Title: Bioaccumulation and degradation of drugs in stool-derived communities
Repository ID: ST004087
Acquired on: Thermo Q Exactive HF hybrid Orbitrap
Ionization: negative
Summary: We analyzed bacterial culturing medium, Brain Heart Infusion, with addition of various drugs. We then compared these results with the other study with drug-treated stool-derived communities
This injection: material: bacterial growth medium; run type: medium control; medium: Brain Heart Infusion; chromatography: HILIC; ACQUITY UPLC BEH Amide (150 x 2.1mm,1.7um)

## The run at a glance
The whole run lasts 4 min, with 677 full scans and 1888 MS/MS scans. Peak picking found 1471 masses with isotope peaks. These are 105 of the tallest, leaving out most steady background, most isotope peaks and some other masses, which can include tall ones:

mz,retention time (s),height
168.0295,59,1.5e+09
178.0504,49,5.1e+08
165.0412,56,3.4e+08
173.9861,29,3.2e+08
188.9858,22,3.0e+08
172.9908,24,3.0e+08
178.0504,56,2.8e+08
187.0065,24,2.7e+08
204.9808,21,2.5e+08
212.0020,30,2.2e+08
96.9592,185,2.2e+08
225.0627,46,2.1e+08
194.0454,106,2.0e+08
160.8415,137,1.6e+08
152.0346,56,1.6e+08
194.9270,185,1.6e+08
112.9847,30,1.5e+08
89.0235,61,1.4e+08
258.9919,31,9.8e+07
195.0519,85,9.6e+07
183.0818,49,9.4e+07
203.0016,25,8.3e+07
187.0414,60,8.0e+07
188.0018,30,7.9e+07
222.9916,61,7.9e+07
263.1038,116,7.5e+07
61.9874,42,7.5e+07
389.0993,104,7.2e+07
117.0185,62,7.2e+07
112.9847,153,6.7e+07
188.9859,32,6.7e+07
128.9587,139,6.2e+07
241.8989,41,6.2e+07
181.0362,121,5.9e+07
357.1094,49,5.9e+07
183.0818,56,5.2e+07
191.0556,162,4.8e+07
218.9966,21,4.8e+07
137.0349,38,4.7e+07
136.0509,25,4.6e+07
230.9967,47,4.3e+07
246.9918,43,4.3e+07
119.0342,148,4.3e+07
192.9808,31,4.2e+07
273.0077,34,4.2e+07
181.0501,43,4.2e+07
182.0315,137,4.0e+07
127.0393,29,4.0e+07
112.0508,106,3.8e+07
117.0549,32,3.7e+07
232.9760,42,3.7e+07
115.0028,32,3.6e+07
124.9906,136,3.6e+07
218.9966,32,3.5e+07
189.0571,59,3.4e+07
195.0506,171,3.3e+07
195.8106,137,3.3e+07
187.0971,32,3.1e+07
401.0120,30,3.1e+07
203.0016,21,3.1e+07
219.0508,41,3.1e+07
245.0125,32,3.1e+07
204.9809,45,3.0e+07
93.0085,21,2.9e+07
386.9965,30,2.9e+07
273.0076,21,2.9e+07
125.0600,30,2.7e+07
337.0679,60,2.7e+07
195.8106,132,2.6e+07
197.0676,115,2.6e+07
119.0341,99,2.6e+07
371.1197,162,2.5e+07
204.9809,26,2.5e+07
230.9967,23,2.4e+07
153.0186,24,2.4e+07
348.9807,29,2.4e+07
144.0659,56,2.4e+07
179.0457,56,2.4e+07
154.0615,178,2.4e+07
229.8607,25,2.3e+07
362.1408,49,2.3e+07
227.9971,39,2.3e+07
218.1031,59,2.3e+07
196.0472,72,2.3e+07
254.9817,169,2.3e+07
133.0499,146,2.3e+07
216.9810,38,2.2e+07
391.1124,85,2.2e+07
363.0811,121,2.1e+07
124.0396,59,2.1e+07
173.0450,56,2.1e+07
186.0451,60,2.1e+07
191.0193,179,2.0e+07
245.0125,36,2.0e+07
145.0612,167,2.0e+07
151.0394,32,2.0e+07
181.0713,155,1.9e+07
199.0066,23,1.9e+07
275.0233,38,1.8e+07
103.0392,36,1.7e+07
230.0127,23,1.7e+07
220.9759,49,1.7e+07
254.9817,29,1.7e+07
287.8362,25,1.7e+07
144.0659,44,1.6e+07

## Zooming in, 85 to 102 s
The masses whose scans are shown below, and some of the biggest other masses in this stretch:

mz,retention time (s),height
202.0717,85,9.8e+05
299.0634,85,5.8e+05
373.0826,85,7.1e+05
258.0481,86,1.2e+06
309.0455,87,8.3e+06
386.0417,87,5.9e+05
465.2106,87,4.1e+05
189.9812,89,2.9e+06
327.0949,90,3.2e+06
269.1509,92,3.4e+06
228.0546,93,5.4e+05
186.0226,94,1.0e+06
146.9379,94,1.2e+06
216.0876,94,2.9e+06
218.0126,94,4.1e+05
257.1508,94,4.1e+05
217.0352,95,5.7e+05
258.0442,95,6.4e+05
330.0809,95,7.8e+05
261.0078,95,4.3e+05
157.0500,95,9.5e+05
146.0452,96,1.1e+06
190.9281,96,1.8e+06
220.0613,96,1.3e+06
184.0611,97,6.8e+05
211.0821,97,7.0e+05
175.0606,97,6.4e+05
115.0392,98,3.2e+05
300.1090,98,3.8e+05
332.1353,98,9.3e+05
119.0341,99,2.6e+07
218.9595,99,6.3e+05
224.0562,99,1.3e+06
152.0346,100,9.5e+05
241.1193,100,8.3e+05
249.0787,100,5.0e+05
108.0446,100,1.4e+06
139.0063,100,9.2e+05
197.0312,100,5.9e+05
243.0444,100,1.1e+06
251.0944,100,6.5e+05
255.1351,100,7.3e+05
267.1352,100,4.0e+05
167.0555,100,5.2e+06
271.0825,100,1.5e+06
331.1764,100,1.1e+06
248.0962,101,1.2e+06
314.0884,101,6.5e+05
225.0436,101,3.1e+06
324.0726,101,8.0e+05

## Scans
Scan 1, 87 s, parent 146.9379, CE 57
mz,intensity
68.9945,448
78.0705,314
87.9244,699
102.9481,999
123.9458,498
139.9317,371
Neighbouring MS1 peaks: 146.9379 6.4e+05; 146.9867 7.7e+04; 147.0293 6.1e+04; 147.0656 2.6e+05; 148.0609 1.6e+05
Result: Probably not a sample metabolite as such: iron adduct ion, FeC2H3O4-.

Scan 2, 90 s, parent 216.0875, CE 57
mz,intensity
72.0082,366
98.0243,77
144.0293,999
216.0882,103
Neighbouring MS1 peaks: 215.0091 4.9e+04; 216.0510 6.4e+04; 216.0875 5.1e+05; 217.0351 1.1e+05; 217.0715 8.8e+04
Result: Likely formula C9H15NO5 ([M-H]-, ion C9H14NO5-).
Fragment ions:
m/z 72.0082 C2H2NO2-
m/z 98.0243 C4H4NO2-
m/z 144.0293 C5H6NO4- (loss of C4H8O)
m/z 216.0882 C9H14NO5- (precursor)

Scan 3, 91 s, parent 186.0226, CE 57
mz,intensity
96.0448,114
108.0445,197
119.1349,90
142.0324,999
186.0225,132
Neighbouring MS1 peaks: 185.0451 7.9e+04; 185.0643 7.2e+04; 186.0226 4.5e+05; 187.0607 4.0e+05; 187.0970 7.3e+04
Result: Likely formula C7H9NO3S ([M-H]-, ion C7H8NO3S-).
Fragment ions:
m/z 96.0448 C5H6NO- (loss of C2H2O2S)
m/z 108.0445 C6H6NO- (loss of CH2O2S)
m/z 142.0324 C6H8NOS- (loss of CO2)
m/z 186.0225 C7H8NO3S- (precursor)
Candidates for C7H9NO3S [M-H]-, with the chance of each:
O=C(O)C1CSC2CCC(=O)N21: 22%
O=C1CCC2(C(=O)O)SCCN12: 6%
2-(2-oxopropylidene)-1,3-thiazolidine-4-carboxylic acid, CC(=O)C=C1NC(C(=O)O)CS1: 3%
something else: 69%

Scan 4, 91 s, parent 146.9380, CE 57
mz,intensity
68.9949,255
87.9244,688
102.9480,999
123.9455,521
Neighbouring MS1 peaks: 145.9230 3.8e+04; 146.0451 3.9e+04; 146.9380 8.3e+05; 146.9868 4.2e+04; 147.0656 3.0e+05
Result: Probably not a sample metabolite as such: iron adduct ion, FeC2H3O4-.

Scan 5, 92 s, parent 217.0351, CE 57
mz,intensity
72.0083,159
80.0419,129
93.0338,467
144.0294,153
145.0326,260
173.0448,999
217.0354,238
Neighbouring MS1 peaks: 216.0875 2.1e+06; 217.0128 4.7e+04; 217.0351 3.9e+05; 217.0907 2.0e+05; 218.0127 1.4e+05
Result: Best ion formula, uncertain: C7H6N4NaO3-. Another ion of the same compound would help confirm this.
Fragment ions:
m/z 72.0083 C2H2NO2-
m/z 173.0448 C6H6N4NaO- (loss of CO2)
m/z 217.0354 C7H6N4NaO3- (precursor)

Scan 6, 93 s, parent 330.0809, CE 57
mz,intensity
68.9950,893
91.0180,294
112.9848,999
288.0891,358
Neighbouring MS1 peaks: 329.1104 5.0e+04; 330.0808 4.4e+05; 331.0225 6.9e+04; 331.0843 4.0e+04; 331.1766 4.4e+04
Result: Appears at about the same time as scan 2, and together they fit one molecule, C9H15NO5, as [M-H]- there and [M+CF3COO]- here. So this ion is probably C11H15F3NO7-.
Fragment ions:
m/z 68.9950 CF3-
m/z 112.9848 C2F3O2-

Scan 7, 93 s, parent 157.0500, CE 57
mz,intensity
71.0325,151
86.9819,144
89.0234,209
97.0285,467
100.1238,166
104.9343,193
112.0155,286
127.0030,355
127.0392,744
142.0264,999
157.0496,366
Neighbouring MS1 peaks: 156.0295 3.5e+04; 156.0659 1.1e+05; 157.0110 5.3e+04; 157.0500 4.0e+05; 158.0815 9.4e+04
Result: Best ion formula, uncertain: C7H9O4-.
Fragment ions:
m/z 89.0234 C3H5O3- (loss of C4H4O)
m/z 97.0285 C5H5O2- (loss of C2H4O2)
m/z 127.0030 C5H3O4- (loss of C2H6)
m/z 127.0392 C6H7O3- (loss of CH2O)
m/z 157.0496 C7H9O4- (precursor)

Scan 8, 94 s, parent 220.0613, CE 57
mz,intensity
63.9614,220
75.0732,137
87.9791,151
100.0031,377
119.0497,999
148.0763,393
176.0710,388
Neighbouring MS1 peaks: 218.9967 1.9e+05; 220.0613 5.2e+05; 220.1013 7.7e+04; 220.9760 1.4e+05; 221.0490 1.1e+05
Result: Ion formula C11H10NO4-; adduct and structure open. Class: Carboxylic acids and derivatives.
Fragment ions:
m/z 100.0031 C3H2NO3-
m/z 119.0497 C8H7O-
m/z 148.0763 C9H10NO- (loss of C2O3)
m/z 176.0710 C10H10NO2- (loss of CO2)

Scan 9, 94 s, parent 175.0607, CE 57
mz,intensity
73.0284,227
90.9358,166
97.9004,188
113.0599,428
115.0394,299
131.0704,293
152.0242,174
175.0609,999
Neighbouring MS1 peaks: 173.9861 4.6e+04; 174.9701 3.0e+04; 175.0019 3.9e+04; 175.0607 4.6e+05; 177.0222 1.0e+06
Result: Ion formula C7H11O5-; adduct and structure open.
Fragment ions:
m/z 73.0284 C3H5O2-
m/z 113.0599 C6H9O2- (loss of CH2O3)
m/z 115.0394 C5H7O3- (loss of C2H4O2)
m/z 131.0704 C6H11O3- (loss of CO2)
m/z 175.0609 C7H11O5- (precursor)

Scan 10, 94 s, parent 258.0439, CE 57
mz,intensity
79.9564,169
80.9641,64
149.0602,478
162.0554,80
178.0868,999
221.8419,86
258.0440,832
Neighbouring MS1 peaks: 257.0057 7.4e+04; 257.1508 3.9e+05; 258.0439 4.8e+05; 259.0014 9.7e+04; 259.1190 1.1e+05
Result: Likely formula C10H13NO5S ([M-H]-, ion C10H12NO5S-).
Fragment ions:
m/z 80.9641 HO3S-
m/z 149.0602 C9H9O2-
m/z 162.0554 C9H8NO2- (loss of CH4O3S)
m/z 178.0868 C10H12NO2- (loss of SO3)
m/z 258.0440 C10H12NO5S- (precursor)
Candidates for C10H13NO5S [M-H]-, with the chance of each:
O=S(=O)(O)CC1NCCc2cc(O)c(O)cc21: 4%
CC1NCCc2cc(OS(=O)(=O)O)c(O)cc21 (in silico): 3%
CC1NCCc2cc(O)c(OS(=O)(=O)O)cc21 (in silico): 3%
something else: 90%

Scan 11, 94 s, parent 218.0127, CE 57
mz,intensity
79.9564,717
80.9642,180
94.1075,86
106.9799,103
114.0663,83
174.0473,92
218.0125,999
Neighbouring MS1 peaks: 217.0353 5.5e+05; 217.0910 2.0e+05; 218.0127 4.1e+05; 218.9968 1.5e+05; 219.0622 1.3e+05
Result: Likely formula C7H9NO5S ([M-H]-, ion C7H8NO5S-).
Fragment ions:
m/z 80.9642 HO3S-
m/z 106.9799 C2H3O3S-
m/z 218.0125 C7H8NO5S- (precursor)
Candidates for C7H9NO5S [M-H]-, with the chance of each:
6-methyl-1-nitrocyclohexa-2,4-diene-1-sulfonic acid, CC1C=CC=CC1([N+](=O)[O-])S(=O)(=O)O: 8%
O=C(NCCS(=O)(=O)O)c1ccco1 (in silico): 6%
4-methyl-1-nitrocyclohexa-2,4-diene-1-sulfonic acid, CC1=CCC([N+](=O)[O-])(S(=O)(=O)O)C=C1: 4%
something else: 82%

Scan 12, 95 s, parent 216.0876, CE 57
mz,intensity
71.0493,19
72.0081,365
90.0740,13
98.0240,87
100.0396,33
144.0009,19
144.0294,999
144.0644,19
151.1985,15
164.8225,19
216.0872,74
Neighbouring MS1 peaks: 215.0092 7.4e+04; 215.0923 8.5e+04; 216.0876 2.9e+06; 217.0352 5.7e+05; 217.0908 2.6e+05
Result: Likely formula C9H15NO5 ([M-H]-, ion C9H14NO5-).
Fragment ions:
m/z 72.0081 C2H2NO2-
m/z 98.0240 C4H4NO2-
m/z 144.0294 C5H6NO4- (loss of C4H8O)
m/z 216.0872 C9H14NO5- (precursor)

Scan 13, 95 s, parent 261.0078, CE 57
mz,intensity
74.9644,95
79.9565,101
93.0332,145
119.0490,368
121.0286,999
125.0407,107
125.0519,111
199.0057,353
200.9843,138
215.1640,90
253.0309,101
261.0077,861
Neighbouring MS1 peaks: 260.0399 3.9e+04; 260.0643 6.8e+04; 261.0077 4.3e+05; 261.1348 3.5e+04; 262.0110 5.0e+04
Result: Candidate ion formulas, none certain: C9H9O7S-, score 0.55. If right, neutral C9H10O7S, [M-H]-. If C9H9O7S-: fragment formulas: 200.9843 C7H5O5S-, 199.0057 C8H7O4S-, 121.0286 C7H5O2-, 119.0490 C8H7O-, 93.0332 C6H5O-. Neutral losses: C2H4O2 to 200.9843.

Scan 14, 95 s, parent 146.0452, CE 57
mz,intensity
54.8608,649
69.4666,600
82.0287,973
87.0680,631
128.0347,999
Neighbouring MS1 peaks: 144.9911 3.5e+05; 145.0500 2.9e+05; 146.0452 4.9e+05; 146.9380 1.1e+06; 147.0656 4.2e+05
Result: Ion formula C5H8NO4-; adduct and structure open.
Fragment ions:
m/z 82.0287 C4H4NO- (loss of CH2O2 + H2O)
m/z 128.0347 C5H6NO3- (loss of H2O)
Candidates for C5H9NO4 [M-H]-, with the chance of each:
O=C(O)C1NCC(O)C1O: 22%
glutamic acid, NC(CCC(=O)O)C(=O)O: 10%
4,5-dihydroxypyrrolidine-2-carboxylic acid, O=C(O)C1CC(O)C(O)N1: 6%
NC(=O)C(=O)CC(O)CO (in silico): 3%
something else: 59%

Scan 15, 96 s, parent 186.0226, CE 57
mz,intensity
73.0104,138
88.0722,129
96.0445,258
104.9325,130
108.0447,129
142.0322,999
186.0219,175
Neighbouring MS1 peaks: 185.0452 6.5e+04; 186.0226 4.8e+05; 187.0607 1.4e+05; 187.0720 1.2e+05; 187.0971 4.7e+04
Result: Likely formula C7H9NO3S ([M-H]-, ion C7H8NO3S-).
Fragment ions:
m/z 73.0104 C3H5S-
m/z 96.0445 C5H6NO- (loss of C2H2O2S)
m/z 108.0447 C6H6NO- (loss of CH2O2S)
m/z 142.0322 C6H8NOS- (loss of CO2)
m/z 186.0219 C7H8NO3S- (precursor)
Candidates for C7H9NO3S [M-H]-, with the chance of each:
O=C(O)C1CSC2CCC(=O)N21: 22%
O=C1CCC2(C(=O)O)SCCN12: 6%
2-(2-oxopropylidene)-1,3-thiazolidine-4-carboxylic acid, CC(=O)C=C1NC(C(=O)O)CS1: 3%
something else: 69%

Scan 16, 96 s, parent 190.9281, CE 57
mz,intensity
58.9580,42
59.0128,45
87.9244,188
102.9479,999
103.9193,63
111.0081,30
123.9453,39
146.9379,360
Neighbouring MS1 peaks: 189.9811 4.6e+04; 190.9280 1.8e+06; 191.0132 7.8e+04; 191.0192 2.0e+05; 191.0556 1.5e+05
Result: Likely inorganic or metal-containing ion.

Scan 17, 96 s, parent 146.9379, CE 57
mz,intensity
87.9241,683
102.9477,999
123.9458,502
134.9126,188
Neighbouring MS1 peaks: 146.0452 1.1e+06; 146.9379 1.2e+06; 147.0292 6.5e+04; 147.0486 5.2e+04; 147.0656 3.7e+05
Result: Probably not a sample metabolite as such: iron adduct ion, FeC2H3O4-.

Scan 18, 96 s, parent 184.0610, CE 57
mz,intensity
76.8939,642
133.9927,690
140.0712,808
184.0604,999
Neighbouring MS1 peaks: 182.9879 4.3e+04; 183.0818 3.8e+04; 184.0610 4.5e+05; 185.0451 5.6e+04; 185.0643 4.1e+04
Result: Likely formula C8H11NO4 ([M-H]-, ion C8H10NO4-).

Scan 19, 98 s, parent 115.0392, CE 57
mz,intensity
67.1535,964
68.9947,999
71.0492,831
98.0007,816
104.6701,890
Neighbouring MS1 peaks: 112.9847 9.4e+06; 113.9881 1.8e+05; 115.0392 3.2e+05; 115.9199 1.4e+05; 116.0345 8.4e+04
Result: Likely formula C5H8O3 ([M-H]-, ion C5H7O3-). Much of the strong signal is not assigned to this ion.

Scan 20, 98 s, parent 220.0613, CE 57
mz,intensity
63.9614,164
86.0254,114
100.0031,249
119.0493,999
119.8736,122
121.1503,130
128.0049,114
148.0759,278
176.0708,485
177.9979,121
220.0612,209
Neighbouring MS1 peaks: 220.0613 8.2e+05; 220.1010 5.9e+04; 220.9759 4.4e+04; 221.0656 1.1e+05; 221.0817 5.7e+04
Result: Ion formula C11H10NO4-; adduct and structure open. Class: Carboxylic acids and derivatives.
Fragment ions:
m/z 86.0254 C3H4NO2-
m/z 100.0031 C3H2NO3-
m/z 119.0493 C8H7O-
m/z 148.0759 C9H10NO- (loss of C2O3)
m/z 176.0708 C10H10NO2- (loss of CO2)
m/z 220.0612 C11H10NO4- (precursor)

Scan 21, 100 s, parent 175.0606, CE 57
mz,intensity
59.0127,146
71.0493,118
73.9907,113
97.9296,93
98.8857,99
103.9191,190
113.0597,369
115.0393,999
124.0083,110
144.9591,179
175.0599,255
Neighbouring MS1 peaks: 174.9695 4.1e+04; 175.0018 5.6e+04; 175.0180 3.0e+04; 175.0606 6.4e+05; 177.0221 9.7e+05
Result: Ion formula C7H11O5-; adduct and structure open.
Fragment ions:
m/z 59.0127 C2H3O2-
m/z 71.0493 C4H7O-
m/z 113.0597 C6H9O2- (loss of CH2O3)
m/z 115.0393 C5H7O3- (loss of C2H4O2)
m/z 175.0599 C7H11O5- (precursor)

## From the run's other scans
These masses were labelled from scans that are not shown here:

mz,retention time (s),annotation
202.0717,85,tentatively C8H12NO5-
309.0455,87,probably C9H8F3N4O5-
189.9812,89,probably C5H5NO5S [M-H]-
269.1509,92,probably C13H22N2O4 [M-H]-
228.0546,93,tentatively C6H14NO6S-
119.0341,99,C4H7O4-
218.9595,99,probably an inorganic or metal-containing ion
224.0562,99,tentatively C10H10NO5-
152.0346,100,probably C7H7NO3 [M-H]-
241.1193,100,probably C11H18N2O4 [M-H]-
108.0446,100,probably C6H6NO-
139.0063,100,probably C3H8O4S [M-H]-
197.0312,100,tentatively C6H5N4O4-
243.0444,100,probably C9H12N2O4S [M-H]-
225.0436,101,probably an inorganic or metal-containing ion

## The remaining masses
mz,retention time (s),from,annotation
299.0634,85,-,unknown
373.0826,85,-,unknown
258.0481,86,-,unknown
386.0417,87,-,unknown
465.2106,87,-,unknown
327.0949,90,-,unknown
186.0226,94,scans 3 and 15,probably C7H9NO3S [M-H]-
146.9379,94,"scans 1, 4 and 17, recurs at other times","probably an iron adduct ion (perhaps background, or a peak's tail)"
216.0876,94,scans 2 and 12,probably C9H15NO5 [M-H]-
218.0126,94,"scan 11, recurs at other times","probably C7H9NO5S [M-H]- (perhaps background, or a peak's tail)"
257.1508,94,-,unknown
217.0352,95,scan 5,tentatively C7H6N4NaO3-
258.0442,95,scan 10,probably C10H13NO5S [M-H]-
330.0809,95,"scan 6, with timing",probably [M+CF3COO]- of the molecule that gives 216.0876 (C9H15NO5)
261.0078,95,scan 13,unknown
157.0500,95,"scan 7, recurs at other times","tentatively C7H9O4- (perhaps background, or a peak's tail)"
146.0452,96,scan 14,C5H8NO4-
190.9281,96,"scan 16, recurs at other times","probably an inorganic or metal-containing ion (perhaps background, or a peak's tail)"
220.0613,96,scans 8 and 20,C11H10NO4-
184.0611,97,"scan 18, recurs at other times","probably C8H11NO4 [M-H]- (perhaps background, or a peak's tail)"
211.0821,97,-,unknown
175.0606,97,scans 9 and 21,C7H11O5-
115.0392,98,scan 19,probably C5H8O3 [M-H]- (the spectrum may be mixed)
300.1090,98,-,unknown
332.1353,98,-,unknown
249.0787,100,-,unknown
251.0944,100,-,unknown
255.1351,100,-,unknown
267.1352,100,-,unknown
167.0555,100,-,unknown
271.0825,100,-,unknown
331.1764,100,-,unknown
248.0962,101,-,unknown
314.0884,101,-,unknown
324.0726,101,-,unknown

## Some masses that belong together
- At 94 s, 2 masses probably come from one molecule, C9H15NO5: 216.0876 [M-H]- and 330.0809 [M+CF3COO]-.